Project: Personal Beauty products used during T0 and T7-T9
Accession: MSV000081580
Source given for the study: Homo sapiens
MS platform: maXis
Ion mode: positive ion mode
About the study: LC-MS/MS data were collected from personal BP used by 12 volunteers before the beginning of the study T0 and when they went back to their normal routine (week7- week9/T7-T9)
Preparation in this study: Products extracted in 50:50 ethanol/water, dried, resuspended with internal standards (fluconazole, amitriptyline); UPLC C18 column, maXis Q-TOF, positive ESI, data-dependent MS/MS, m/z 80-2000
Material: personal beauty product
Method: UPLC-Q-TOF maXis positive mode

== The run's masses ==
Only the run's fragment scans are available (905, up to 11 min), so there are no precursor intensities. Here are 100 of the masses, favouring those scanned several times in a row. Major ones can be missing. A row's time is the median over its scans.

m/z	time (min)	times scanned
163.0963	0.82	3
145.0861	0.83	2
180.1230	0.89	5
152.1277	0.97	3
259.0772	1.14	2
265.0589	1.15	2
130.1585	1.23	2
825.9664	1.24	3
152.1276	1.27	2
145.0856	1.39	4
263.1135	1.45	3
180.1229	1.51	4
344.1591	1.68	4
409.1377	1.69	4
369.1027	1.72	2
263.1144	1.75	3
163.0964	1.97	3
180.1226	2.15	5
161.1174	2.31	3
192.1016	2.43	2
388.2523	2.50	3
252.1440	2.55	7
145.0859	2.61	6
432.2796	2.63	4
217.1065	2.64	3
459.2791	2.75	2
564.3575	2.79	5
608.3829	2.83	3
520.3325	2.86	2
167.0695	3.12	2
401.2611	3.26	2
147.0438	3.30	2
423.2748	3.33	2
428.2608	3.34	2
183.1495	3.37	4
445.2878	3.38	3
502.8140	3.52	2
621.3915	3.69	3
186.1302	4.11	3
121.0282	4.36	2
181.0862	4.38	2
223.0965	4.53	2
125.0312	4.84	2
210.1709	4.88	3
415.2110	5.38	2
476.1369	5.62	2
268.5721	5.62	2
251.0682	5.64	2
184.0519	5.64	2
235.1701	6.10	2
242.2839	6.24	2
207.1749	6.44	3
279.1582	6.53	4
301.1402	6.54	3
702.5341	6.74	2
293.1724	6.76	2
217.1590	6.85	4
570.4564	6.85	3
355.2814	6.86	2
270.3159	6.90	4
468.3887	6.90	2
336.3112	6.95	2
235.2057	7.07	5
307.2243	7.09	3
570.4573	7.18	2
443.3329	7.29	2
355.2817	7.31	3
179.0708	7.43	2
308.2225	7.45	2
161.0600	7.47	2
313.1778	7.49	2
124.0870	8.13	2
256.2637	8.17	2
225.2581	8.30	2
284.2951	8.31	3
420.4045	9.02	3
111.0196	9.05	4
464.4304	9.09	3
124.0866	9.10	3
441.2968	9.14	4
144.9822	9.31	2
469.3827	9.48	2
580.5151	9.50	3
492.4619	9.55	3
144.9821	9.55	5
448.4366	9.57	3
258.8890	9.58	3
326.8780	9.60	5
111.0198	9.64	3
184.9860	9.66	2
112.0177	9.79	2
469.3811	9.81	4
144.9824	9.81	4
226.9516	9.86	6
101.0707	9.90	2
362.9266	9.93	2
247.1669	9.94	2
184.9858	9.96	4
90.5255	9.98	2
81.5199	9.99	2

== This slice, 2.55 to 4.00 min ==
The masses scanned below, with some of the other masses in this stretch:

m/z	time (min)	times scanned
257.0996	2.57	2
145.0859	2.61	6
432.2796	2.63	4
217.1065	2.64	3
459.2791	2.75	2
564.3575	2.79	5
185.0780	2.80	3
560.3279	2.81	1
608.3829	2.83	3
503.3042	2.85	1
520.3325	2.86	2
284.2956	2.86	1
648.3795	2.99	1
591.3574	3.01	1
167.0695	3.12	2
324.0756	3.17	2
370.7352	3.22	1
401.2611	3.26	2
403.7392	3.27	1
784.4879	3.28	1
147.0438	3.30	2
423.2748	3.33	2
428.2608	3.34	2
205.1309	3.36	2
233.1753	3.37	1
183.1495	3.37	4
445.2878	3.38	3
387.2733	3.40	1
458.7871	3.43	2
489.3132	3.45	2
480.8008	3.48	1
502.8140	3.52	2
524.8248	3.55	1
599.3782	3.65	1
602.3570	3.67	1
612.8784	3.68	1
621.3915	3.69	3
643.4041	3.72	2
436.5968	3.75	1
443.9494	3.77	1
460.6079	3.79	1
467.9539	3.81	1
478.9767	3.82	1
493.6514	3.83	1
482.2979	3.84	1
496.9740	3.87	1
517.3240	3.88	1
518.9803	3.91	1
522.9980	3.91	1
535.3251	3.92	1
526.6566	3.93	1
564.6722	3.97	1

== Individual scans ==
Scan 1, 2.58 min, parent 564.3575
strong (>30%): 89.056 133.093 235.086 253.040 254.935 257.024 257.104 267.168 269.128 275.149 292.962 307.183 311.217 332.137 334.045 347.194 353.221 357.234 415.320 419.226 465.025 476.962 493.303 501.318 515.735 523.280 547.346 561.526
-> Ion formula C24H54NO13+; adduct and structure open. This scan alone may not settle the call.

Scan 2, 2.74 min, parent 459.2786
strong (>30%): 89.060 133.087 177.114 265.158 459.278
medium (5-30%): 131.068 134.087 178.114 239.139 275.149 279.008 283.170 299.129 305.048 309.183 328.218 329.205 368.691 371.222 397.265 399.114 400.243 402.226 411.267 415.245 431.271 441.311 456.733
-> Likely decaethylene glycol, OCCOCCOCCOCCOCCOCCOCCOCCOCCOCCO (C20H42O11, [M+H]+). Some main peaks are unassigned, so the spectrum may be mixed.

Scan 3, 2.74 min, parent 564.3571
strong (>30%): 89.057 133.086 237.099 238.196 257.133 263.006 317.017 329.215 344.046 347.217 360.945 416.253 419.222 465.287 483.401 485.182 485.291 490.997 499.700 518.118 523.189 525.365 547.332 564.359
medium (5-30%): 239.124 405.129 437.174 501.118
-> Tentative composition C24H54NO13+. This scan alone may not settle the call.

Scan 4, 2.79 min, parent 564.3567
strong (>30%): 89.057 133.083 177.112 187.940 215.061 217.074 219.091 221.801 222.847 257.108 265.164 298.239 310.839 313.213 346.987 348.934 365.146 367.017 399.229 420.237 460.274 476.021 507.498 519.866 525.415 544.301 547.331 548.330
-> Tentative composition C24H54NO13+. This scan alone may not settle the call. Some main peaks are unassigned, so the spectrum may be mixed.

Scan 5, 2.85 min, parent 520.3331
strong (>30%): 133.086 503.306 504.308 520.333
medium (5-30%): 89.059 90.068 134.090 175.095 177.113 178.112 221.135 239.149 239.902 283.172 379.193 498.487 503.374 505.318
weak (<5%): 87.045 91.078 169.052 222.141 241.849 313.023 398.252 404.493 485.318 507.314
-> Likely undecaethylene glycol, OCCOCCOCCOCCOCCOCCOCCOCCOCCOCCOCCO (C22H46O12, [M+NH4]+). Estimated probability 0.81. Likely class: Organooxygen compounds.
Chance of each structure for C22H46O12 [M+NH4]+:
undecaethylene glycol, OCCOCCOCCOCCOCCOCCOCCOCCOCCOCCOCCO 0.81
something else 0.19
Assigned peaks:
520.333 = C22H50NO12+ (precursor)
503.306 = C22H47O12+ (loss of NH3)
239.149 = C10H23O6+
177.113 = C8H17O4+
175.095 = C8H15O4+
133.086 = C6H13O3+
89.059 = C4H9O2+
87.045 = C4H7O2+

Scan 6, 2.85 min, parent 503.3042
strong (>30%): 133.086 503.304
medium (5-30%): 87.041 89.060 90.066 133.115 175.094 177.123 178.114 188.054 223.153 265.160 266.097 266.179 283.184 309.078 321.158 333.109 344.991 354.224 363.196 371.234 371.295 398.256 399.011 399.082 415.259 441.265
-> Elutes with scan 5, and the two masses fit one molecule, C22H46O12, as [M+NH4]+ there and [M+H]+ here. The ion is then C22H47O12+.

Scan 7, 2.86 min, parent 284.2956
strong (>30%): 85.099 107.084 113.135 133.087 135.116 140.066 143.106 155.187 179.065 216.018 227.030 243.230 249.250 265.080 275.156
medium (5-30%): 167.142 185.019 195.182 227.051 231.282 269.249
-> Tentative composition C18H38NO+. This scan alone may not settle the call. Some main peaks are unassigned, so the spectrum may be mixed.

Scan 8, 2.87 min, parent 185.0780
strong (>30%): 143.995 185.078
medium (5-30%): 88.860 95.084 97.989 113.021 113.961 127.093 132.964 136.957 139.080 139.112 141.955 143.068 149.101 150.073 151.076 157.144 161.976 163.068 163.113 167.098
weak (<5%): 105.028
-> Precursor loses HCl to 149.101, C2H2O to 143.068.

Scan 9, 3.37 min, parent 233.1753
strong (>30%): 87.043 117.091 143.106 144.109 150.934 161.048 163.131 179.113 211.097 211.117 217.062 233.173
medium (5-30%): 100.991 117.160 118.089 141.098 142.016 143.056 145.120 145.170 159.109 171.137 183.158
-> Possibly a dimer of the ion at 117.091. Small ions: 163.131 C8H19O3+, 87.043 C4H7O2+.

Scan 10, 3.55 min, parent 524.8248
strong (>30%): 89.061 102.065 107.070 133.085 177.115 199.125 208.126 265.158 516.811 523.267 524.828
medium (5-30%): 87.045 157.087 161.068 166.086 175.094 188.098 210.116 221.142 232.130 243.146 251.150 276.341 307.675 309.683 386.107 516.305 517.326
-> Small ions: 107.070 C4H11O3+, 102.065 C3H8N3O+, 89.061 C4H9O2+, 87.045 C4H7O2+. Possible markers: 89.061 (polyethylene glycol unit).

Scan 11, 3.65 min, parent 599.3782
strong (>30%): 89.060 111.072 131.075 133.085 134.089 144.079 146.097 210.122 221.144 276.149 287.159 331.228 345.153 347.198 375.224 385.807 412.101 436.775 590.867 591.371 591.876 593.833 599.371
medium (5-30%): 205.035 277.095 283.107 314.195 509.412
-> Small ions: 146.097 C10H12N+, 89.060 C4H9O2+. Possible markers: 89.060 (polyethylene glycol unit).

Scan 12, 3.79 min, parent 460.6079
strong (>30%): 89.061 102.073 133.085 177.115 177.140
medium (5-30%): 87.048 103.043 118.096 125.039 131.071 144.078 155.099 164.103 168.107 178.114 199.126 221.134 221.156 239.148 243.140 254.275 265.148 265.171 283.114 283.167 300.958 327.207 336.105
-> Small ions: 89.061 C4H9O2+. Possible markers: 89.061 (polyethylene glycol unit).

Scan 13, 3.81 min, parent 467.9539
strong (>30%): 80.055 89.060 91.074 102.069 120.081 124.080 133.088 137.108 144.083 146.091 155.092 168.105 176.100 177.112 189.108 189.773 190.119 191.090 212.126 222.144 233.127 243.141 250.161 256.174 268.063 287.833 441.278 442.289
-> Small ions: 146.091 C5H12N3O2+, 137.108 C8H13N2+, 120.081 C8H10N+, 91.074 C4H11O2+, 89.060 C4H9O2+. Possible markers: 120.081 (phenylalanine immonium), 89.060 (polyethylene glycol unit).

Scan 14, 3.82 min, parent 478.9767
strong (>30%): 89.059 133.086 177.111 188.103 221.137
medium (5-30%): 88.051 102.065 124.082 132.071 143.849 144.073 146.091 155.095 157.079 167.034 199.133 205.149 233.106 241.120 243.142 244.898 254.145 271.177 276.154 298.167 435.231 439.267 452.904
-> Small ions: 146.091 C5H12N3O2+, 102.065 C3H8N3O+, 89.059 C4H9O2+. Possible markers: 89.059 (polyethylene glycol unit).

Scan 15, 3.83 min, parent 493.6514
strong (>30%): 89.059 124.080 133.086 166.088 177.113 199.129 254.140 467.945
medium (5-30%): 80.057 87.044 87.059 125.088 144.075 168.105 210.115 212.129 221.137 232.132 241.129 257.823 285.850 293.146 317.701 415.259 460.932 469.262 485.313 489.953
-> Small ions: 144.075 C5H10N3O2+, 89.059 C4H9O2+, 87.044 C4H7O2+. Possible markers: 89.059 (polyethylene glycol unit).

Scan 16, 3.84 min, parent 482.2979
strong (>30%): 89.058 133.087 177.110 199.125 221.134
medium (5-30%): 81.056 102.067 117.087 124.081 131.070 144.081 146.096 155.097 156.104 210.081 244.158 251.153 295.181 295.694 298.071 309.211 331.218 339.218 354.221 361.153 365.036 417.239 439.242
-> Tentative composition C22H44NO10+. This spectrum alone may not be enough to confirm it. Estimated probability 0.73.
Assigned peaks:
339.218 = C19H31O5+
221.134 = C17H17+
146.096 = C10H12N+
144.081 = C10H10N+
133.087 = C6H13O3+
131.070 = C6H11O3+
89.058 = C4H9O2+

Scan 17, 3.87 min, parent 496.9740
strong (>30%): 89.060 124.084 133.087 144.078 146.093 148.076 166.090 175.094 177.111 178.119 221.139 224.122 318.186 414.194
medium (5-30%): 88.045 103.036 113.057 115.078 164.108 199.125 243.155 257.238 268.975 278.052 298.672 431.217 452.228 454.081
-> Small ions: 164.108 C10H14NO+, 89.060 C4H9O2+. Possible markers: 89.060 (polyethylene glycol unit).

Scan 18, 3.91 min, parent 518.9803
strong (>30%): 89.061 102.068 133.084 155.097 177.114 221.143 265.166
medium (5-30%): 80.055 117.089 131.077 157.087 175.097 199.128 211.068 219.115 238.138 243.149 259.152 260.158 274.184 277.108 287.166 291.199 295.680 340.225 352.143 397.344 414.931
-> Small ions: 89.061 C4H9O2+. Possible markers: 89.061 (polyethylene glycol unit).

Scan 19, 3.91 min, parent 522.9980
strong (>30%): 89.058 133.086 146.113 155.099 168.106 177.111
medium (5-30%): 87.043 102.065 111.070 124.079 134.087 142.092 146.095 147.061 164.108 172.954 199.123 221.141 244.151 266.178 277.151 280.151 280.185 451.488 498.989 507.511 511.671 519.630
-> Small ions: 164.108 C10H14NO+, 102.065 C3H8N3O+, 87.043 C4H7O2+.

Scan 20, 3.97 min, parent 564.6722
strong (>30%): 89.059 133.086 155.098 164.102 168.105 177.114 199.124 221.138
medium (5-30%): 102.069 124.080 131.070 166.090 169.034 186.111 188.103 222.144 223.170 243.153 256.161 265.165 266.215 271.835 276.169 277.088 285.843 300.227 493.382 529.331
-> Small ions: 89.059 C4H9O2+. Possible markers: 89.059 (polyethylene glycol unit).

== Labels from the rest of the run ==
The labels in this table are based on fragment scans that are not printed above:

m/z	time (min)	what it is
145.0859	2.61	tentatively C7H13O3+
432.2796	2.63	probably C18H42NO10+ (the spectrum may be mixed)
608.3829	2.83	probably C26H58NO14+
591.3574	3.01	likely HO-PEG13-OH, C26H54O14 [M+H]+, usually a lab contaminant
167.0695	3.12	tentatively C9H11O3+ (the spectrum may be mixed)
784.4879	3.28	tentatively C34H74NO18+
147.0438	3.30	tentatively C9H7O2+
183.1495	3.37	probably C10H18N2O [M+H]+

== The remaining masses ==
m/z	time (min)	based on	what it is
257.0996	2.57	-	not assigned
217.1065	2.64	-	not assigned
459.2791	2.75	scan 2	likely decaethylene glycol, C20H42O11 [M+H]+ (the spectrum may be mixed), usually a lab contaminant
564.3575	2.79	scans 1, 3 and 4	probably C24H54NO13+
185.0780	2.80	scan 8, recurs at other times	not assigned (perhaps background, or a peak's tail)
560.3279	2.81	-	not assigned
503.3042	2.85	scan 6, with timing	probably [M+H]+ of the molecule that gives 520.3325 (likely undecaethylene glycol), usually a lab contaminant
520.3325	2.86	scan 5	likely undecaethylene glycol, C22H46O12 [M+NH4]+, usually a lab contaminant
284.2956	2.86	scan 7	tentatively C18H38NO+ (the spectrum may be mixed)
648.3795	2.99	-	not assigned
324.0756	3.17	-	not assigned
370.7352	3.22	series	likely a PEG-type polymer or detergent, one of a series with steps of C2H4O
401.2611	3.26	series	likely a PEG-type polymer or detergent, one of a series with steps of C2H4O
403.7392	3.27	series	likely a PEG-type polymer or detergent, one of a series with steps of C2H4O
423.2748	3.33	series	likely a PEG-type polymer or detergent, one of a series with steps of C2H4O
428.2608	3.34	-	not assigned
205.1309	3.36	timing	probably [M+Na]+ of the molecule that gives 183.1495 (C10H18N2O)
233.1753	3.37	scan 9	not assigned
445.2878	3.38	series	likely a PEG-type polymer or detergent, one of a series with steps of C2H4O
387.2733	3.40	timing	probably [2M+Na]+ of the molecule that gives 183.1495 (C10H18N2O)
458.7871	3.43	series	likely a PEG-type polymer or detergent, one of a series with steps of C2H4O
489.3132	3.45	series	likely a PEG-type polymer or detergent, one of a series with steps of C2H4O
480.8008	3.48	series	likely a PEG-type polymer or detergent, one of a series with steps of C2H4O
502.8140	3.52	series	likely a PEG-type polymer or detergent, one of a series with steps of C2H4O
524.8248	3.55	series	likely a PEG-type polymer or detergent, one of a series with steps of C2H4O
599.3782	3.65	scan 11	not assigned
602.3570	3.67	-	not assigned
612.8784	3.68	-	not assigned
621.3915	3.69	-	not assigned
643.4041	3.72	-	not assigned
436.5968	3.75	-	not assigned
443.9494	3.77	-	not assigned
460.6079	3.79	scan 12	not assigned
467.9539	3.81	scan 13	not assigned
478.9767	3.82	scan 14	not assigned
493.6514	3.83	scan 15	not assigned
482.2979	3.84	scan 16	tentatively C22H44NO10+
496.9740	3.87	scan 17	not assigned
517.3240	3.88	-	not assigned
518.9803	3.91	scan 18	not assigned
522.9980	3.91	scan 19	not assigned
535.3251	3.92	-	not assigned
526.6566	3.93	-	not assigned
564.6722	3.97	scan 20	not assigned

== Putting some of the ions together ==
- At 2.86 min, 2 masses probably come from one molecule, likely undecaethylene glycol (C22H46O12), usually a lab contaminant: 520.3325 [M+NH4]+ and 503.3042 [M+H]+.
- At 3.37 min, 3 masses probably come from one molecule, C10H18N2O: 183.1495 [M+H]+, 205.1309 [M+Na]+ and 387.2733 [2M+Na]+.